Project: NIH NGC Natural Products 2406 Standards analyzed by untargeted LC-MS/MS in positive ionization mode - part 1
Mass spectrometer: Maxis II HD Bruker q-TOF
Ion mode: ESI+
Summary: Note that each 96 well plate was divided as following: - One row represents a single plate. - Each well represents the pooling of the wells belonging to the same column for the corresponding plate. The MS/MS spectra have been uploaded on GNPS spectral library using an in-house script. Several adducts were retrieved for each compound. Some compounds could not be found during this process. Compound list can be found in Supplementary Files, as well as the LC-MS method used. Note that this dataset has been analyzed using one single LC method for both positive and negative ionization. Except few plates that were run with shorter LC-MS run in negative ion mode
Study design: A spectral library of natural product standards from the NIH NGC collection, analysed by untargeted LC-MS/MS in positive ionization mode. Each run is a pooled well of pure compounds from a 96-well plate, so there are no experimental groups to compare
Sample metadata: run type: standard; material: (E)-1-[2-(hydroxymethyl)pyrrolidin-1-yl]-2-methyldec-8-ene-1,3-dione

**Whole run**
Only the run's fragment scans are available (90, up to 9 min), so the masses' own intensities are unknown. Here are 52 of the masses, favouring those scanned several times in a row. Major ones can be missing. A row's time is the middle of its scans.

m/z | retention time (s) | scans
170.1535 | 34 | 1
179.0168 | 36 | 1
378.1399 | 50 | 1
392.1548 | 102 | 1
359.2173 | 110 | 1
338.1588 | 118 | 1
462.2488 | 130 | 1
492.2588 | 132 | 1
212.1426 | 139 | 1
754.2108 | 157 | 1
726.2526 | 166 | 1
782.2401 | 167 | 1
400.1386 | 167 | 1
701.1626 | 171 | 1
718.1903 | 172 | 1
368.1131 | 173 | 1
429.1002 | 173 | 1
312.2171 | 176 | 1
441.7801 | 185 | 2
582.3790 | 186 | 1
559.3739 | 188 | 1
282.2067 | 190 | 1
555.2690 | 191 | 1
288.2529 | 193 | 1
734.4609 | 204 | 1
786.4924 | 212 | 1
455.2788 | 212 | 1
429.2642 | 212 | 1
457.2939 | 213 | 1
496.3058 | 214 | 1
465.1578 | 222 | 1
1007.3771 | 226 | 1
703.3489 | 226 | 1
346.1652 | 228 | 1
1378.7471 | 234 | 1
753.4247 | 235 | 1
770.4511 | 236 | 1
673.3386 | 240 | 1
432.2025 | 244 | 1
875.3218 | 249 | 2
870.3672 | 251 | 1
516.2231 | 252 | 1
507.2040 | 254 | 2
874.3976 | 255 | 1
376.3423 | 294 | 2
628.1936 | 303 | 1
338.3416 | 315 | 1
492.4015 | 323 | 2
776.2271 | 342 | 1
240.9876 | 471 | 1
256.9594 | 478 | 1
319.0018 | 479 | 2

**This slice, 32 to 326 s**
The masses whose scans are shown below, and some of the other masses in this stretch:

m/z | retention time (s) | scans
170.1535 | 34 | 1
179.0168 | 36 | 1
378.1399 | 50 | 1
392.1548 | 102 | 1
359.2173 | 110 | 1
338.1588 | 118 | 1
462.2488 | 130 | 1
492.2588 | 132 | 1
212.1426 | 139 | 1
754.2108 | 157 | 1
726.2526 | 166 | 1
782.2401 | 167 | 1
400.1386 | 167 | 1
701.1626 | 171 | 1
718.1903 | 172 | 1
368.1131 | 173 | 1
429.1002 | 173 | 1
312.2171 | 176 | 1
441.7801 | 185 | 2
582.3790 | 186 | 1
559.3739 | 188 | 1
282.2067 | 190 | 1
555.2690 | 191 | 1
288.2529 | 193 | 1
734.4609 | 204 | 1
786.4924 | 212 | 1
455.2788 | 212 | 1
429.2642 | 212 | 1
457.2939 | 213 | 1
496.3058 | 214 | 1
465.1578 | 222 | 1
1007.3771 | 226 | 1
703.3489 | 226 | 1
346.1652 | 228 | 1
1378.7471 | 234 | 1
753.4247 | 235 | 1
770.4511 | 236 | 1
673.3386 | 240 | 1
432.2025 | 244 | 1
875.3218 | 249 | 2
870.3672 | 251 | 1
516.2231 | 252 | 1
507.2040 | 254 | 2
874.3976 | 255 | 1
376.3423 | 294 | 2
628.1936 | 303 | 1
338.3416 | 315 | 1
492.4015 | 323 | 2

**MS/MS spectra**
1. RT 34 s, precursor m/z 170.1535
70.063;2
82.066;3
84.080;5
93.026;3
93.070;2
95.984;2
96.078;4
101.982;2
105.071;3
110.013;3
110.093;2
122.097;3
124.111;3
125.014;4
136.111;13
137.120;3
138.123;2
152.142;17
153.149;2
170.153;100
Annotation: Peaks explained: 152.142 C10H18N+, 136.111 C9H14N+. C10H20NO+; most likely C10H19NO as [M+H]+. No structure assigned.
Structure candidates for C10H19NO [M+H]+, most likely first: OCC1CCCCN2CCCC12 (0.17); (1-methyl-3,5,6,7,8,8a-hexahydro-2H-indolizin-1-yl)methanol, CC1(CO)CCN2CCCCC21 (0.05); 7,8-dimethyl-2,3,5,6,7,8a-hexahydro-1H-indolizin-8-ol, CC1CCN2CCCC2C1(C)O (0.04); Lupinine, OCC1CCCN2CCCCC12 (0.04); none of these (0.70)

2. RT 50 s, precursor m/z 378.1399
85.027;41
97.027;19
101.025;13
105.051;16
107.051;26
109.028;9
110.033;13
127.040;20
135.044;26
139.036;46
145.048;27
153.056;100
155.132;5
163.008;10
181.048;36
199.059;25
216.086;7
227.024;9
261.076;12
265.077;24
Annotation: Assigned ions: 181.048 C9H9O4+, 153.056 C8H9O3+, 85.027 C4H5O2+. Ion formula C15H24NO10+; adduct and structure open.

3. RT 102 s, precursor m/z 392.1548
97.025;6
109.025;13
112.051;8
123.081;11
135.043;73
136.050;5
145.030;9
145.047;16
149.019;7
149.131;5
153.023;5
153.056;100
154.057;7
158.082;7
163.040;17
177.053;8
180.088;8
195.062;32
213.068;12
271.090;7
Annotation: Fragments: 163.040 C9H7O3+, 153.056 C8H9O3+, 135.043 C8H7O2+. Ion formula C16H26NO10+; adduct and structure open.

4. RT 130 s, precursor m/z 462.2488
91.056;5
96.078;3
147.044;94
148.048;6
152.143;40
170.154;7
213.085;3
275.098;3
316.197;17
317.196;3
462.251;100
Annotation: Assigned product ions: 170.154 C10H20NO+, 152.143 C10H18N+, 147.044 C9H7O2+. Likely CC1OC(Oc2ccc(C=CC(=O)OCC3CCCN4CCCCC34)cc2)C(O)C(O)C1O or a close isomer (C25H35NO7, [M+H]+).

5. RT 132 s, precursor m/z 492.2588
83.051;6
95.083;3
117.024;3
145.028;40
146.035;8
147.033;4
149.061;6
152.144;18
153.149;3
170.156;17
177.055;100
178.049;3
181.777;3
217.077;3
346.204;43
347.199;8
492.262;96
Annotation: Fragments: 346.204 C20H28NO4+, 177.055 C10H9O3+. Ion formula probably C26H38NO8+.
Structure candidates for C26H37NO8 [M+H]+, most likely first: COc1cc(C=CC(=O)OCC2CCCN3CCCCC23)ccc1OC1OC(C)C(O)C(O)C1O (0.16); none of these (0.84)

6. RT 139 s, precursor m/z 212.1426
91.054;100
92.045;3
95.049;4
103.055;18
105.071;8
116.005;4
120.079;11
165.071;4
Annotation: Assigned ions: 120.079 C8H10N+, 105.071 C8H9+, 103.055 C8H7+, 91.054 C7H7+. [M+H]+ of C15H17N, probably benethamine, c1ccc(CCNCc2ccccc2)cc1. Likely class: Benzene and substituted derivatives.
Structure candidates for C15H17N [M+H]+, most likely first: benethamine, c1ccc(CCNCc2ccccc2)cc1 (0.81); none of these (0.19)

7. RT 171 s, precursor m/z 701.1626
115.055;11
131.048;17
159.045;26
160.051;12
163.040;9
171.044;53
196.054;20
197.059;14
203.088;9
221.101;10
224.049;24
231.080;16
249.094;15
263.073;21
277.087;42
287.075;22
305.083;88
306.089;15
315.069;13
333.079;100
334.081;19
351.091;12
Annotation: Ion formula probably C40H29O12+. Another ion of the same compound would help confirm this.

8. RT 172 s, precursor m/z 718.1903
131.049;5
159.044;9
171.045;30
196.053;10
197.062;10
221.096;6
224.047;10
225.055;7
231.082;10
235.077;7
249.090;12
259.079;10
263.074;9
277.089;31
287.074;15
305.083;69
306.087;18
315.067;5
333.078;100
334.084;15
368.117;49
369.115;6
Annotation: Tentatively O=C1C=CC2(Oc3cccc4cccc(c34)O2)C23OC12C(O)C=CC3O or a related isomer (C20H14O6, [2M+NH4]+). Another ion of the same compound would help confirm this.

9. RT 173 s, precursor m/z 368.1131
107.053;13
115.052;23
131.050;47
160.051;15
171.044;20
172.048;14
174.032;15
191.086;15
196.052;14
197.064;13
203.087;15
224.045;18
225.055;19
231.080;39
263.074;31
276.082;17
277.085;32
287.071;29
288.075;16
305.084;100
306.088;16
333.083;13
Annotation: Comes out with scan 8, and the two masses fit one molecule, C20H14O6, as [2M+NH4]+ there and [M+NH4]+ here. Peaks explained: 305.084 C19H13O4+, 131.050 C9H7O+. Tentatively O=C1C=CC2(Oc3cccc4cccc(c34)O2)C23OC12C(O)C=CC3O or a related isomer (C20H14O6, [M+NH4]+).
Structure candidates for C20H14O6 [M+NH4]+, most likely first: O=C1C=CC2(Oc3cccc4cccc(c34)O2)C23OC12C(O)C=CC3O (0.49); Palmarumycin C12, Oc1ccc(O)c2c1C(O)C1OC1C21Oc2cccc3cccc(c23)O1 (0.14); none of these (0.37)

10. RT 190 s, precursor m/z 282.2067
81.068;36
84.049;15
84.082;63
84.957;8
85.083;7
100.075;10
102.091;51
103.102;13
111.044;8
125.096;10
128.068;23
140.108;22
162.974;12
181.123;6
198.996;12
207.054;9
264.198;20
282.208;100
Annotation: Peaks explained: 102.091 C5H12NO+, 84.082 C5H10N+. C16H28NO3+; most likely C16H27NO3 as [M+H]+. No structure assigned. Likely class: Pyrrolidines.
Structure candidates for C16H27NO3 [M+H]+, most likely first: CC=CCCCCC(=O)C(C)C(=O)N1CCCC1CO (0.47); none of these (0.53)

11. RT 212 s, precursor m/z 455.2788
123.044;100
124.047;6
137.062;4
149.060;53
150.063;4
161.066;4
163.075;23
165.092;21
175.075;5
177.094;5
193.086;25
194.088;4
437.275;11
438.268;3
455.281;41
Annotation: Peaks explained: 149.060 C9H9O2+, 123.044 C7H7O2+. C28H39O5+; most likely C28H38O5 as [M+H]+. No structure assigned.
Structure candidates for C28H38O5 [M+H]+, most likely first: O=C(CCCC=CCCCCCCCCCc1cc(O)cc(O)c1)Cc1cc(O)cc(O)c1 (in silico) (0.08); COc1cc(O)cc(C(=O)CCCCCCCCC=CCCCCc2cc(O)cc(O)c2)c1 (in silico) (0.05); none of these (0.87)

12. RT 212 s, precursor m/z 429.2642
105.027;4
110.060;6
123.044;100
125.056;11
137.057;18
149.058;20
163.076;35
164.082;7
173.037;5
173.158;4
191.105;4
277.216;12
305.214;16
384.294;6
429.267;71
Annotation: Assigned product ions: 305.214 C19H29O3+, 277.216 C18H29O2+, 191.105 C12H15O2+, 163.076 C10H11O2+, 149.058 C9H9O2+, 123.044 C7H7O2+. C26H37O5+; most likely C26H36O5 as [M+H]+. No structure assigned.

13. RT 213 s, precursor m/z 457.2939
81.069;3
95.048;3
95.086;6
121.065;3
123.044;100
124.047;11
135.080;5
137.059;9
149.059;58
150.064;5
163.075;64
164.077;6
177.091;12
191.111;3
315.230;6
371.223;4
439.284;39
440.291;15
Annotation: C28H41O5+; most likely C28H40O5 as [M+H]+. No structure assigned.

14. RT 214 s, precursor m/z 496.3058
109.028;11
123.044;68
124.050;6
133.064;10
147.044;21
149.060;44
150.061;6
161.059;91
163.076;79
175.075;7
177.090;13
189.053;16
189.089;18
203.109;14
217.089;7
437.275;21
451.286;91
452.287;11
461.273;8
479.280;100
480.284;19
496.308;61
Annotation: Ion formula C30H42NO5+; adduct and structure open. Another ion of the same compound would help confirm this.

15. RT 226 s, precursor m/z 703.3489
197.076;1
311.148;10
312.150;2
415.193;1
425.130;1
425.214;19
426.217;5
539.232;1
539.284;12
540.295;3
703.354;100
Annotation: Peaks explained: 539.284 C26H44NaO10+, 197.076 C8H14NaO4+. [M+Na]+ of C32H56O15: CCC(C)C(OC(C)=O)C(=O)OC(C(=O)OC(C(=O)OC(C(=O)OCC(O)C(O)C(O)C(O)CO)C(C)CC)C(C)CC)C(C)CC, or an isomer much like it. Likely class: Peptidomimetics.
Structure candidates for C32H56O15 [M+Na]+, most likely first: CCC(C)C(OC(C)=O)C(=O)OC(C(=O)OC(C(=O)OC(C(=O)OCC(O)C(O)C(O)C(O)CO)C(C)CC)C(C)CC)C(C)CC (0.42); none of these (0.58)

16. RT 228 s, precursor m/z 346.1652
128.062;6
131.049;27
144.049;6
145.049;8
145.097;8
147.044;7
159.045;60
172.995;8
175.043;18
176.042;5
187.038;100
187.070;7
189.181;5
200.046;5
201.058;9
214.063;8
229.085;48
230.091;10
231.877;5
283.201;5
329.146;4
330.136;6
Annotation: Fragments: 229.085 C14H13O3+, 187.038 C11H7O3+, 159.045 C10H7O2+. Ion formula probably C19H24NO5+.
Structure candidates for C19H20O5 [M+NH4]+, most likely first: Columbianadin, CC=C(C)C(=O)OC(C)(C)C1Cc2c(ccc3ccc(=O)oc23)O1 (0.13); CC=C(C)C(=O)OC(C)(C)C1Cc2ccc3ccc(=O)oc3c2O1 (0.06); none of these (0.81)

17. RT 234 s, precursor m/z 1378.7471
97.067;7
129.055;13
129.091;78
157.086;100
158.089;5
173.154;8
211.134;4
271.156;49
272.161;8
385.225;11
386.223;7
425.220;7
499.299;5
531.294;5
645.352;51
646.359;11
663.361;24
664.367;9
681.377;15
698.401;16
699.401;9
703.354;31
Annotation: [2M+NH4]+ of C32H56O15, probably CCC(C)C(OC(C)=O)C(=O)OC(C(=O)OC(C(=O)OC(C(=O)OCC(O)C(O)C(O)C(O)CO)C(C)CC)C(C)CC)C(C)CC. Another ion of the same compound would help confirm this.

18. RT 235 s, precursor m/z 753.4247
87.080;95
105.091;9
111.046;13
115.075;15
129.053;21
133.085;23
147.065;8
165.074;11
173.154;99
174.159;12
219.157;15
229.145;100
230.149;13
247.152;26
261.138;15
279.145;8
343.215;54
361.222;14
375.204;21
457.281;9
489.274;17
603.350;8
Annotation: Fragments: 229.145 C12H21O4+, 173.154 C10H21O2+. Likely CCC(C)C(O)C(=O)OC(C(=O)OC(C(=O)OC(C(=O)OC(C(=O)OCC(O)C(O)C(O)C(O)CO)C(C)CC)C(C)CC)C(C)CC)C(C)CC or a close isomer (C36H64O16, [M+H]+). Likely class: Peptidomimetics.
Structure candidates for C36H64O16 [M+H]+, most likely first: CCC(C)C(O)C(=O)OC(C(=O)OC(C(=O)OC(C(=O)OC(C(=O)OCC(O)C(O)C(O)C(O)CO)C(C)CC)C(C)CC)C(C)CC)C(C)CC (0.48); Hormonemate C, CCC(C)C(O)C(=O)OC(C(=O)OC(C(=O)OC(C(=O)OC(C(=O)OC(C(O)CO)C(O)C(O)CO)C(C)CC)C(C)CC)C(C)CC)C(C)CC (0.07); none of these (0.45)

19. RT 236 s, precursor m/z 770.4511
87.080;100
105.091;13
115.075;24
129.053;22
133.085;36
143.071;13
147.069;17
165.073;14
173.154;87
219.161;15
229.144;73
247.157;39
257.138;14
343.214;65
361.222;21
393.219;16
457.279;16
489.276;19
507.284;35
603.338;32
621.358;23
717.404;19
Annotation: Appears at about the same time as scan 18, and the two masses fit one molecule, C36H64O16, as [M+H]+ there and [M+NH4]+ here. The ion is then C36H68NO16+.

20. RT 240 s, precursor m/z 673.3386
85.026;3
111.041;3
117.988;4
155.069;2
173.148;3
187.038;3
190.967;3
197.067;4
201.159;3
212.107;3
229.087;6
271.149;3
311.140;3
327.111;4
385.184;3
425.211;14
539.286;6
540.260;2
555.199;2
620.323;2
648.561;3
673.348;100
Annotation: C31H54NaO14+; most likely C31H54O14 as [M+Na]+. No structure assigned. Another ion of the same compound would help confirm this.

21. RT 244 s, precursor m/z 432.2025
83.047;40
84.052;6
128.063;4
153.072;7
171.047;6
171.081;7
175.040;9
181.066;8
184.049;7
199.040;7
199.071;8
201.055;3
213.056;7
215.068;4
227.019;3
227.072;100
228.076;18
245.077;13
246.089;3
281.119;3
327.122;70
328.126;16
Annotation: Fragment formulas: 327.122 C19H19O5+, 227.072 C14H11O3+. Ion formula C23H30NO7+; adduct and structure open.

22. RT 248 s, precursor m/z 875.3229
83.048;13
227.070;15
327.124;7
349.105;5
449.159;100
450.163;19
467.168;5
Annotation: Ion formula C48H52NaO14+; adduct and structure open. Likely class: Coumarins and derivatives.

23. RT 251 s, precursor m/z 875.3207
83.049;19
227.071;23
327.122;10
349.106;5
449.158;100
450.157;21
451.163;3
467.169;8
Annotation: Assigned product ions: 227.071 C14H11O3+, 83.049 C5H7O+. Ion formula C48H52NaO14+; adduct and structure open. Likely class: Coumarins and derivatives.

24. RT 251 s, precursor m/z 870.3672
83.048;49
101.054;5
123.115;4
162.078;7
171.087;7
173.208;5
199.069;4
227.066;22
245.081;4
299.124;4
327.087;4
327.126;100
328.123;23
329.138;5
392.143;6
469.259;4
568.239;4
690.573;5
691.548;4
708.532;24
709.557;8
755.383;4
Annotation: Ion formula probably C48H56NO14+.

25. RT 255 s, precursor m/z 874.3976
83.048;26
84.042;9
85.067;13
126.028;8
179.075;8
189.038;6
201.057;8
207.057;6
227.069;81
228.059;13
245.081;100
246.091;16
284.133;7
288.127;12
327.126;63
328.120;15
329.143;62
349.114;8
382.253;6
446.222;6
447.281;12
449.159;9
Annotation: Assigned ions: 329.143 C12H25O10+, 288.127 C9H22NO9+, 246.091 C17H12NO+, 245.081 C14H13O4+, 227.069 C14H11O3+, 83.048 C5H7O+. Ion formula C48H60NO14+; adduct and structure open.

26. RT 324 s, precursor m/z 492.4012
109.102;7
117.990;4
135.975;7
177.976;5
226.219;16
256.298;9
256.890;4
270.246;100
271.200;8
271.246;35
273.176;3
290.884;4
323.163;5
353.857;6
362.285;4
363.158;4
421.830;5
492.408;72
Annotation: C28H55NNaO4+; most likely C28H55NO4 as [M+Na]+. No structure assigned. Likely class: Fatty Acyls. Another ion of the same compound would help confirm this.

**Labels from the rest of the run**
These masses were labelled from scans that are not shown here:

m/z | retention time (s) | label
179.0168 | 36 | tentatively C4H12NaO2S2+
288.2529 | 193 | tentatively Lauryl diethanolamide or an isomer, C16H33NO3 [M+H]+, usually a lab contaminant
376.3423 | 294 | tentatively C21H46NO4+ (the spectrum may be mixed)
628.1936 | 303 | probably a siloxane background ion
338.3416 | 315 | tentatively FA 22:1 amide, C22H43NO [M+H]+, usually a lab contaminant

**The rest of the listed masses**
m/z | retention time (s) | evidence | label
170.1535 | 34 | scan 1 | probably C10H19NO [M+H]+
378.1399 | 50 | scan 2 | C15H24NO10+
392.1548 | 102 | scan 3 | C16H26NO10+
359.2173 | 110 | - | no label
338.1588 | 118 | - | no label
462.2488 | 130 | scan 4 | likely CC1OC(Oc2ccc(C=CC(=O)OCC3CCCN4CCCCC34)cc2)C(O)C(O)C1O or an isomer, C25H35NO7 [M+H]+
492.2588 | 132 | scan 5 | tentatively C26H38NO8+
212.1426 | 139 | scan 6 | likely benethamine, C15H17N [M+H]+
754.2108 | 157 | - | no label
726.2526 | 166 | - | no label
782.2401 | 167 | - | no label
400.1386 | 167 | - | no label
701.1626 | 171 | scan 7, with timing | probably [2M+H]+ of the molecule that gives 368.1131 (C20H14O6)
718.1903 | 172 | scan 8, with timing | probably [2M+NH4]+ of the molecule that gives 368.1131 (C20H14O6)
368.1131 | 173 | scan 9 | tentatively O=C1C=CC2(Oc3cccc4cccc(c34)O2)C23OC12C(O)C=CC3O or an isomer, C20H14O6 [M+NH4]+
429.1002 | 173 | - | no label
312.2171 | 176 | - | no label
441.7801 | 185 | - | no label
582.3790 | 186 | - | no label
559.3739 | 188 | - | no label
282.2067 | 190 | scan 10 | probably C16H27NO3 [M+H]+
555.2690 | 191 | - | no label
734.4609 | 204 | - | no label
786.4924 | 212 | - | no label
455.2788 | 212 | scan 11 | probably C28H38O5 [M+H]+
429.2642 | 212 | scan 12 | probably C26H36O5 [M+H]+
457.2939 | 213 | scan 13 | probably C28H40O5 [M+H]+
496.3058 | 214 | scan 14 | probably C30H42NO5+
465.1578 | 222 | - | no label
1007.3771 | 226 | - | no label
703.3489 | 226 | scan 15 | CCC(C)C(OC(C)=O)C(=O)OC(C(=O)OC(C(=O)OC(C(=O)OCC(O)C(O)C(O)C(O)CO)C(C)CC)C(C)CC)C(C)CC or an isomer, C32H56O15 [M+Na]+
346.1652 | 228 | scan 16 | tentatively C19H24NO5+
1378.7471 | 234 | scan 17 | likely CCC(C)C(OC(C)=O)C(=O)OC(C(=O)OC(C(=O)OC(C(=O)OCC(O)C(O)C(O)C(O)CO)C(C)CC)C(C)CC)C(C)CC, C32H56O15 [2M+NH4]+
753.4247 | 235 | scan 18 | likely CCC(C)C(O)C(=O)OC(C(=O)OC(C(=O)OC(C(=O)OC(C(=O)OCC(O)C(O)C(O)C(O)CO)C(C)CC)C(C)CC)C(C)CC)C(C)CC or an isomer, C36H64O16 [M+H]+
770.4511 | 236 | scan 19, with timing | probably [M+NH4]+ of the molecule that gives 753.4247 (C36H64O16)
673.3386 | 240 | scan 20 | probably C31H54O14 [M+Na]+
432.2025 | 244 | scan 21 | C23H30NO7+
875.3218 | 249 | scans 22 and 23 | C48H52NaO14+
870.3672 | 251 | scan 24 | tentatively C48H56NO14+
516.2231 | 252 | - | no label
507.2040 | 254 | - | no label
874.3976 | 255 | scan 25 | C48H60NO14+
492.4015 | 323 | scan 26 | probably C28H55NO4 [M+Na]+

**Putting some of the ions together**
- At 173 s, 3 masses probably come from one molecule, tentatively O=C1C=CC2(Oc3cccc4cccc(c34)O2)C23OC12C(O)C=CC3O or an isomer (C20H14O6): 368.1131 [M+NH4]+, 701.1626 [2M+H]+ and 718.1903 [2M+NH4]+.
- At 235 s, 2 masses probably come from one molecule, likely CCC(C)C(O)C(=O)OC(C(=O)OC(C(=O)OC(C(=O)OC(C(=O)OCC(O)C(O)C(O)C(O)CO)C(C)CC)C(C)CC)C(C)CC)C(C)CC or an isomer (C36H64O16): 753.4247 [M+H]+ and 770.4511 [M+NH4]+.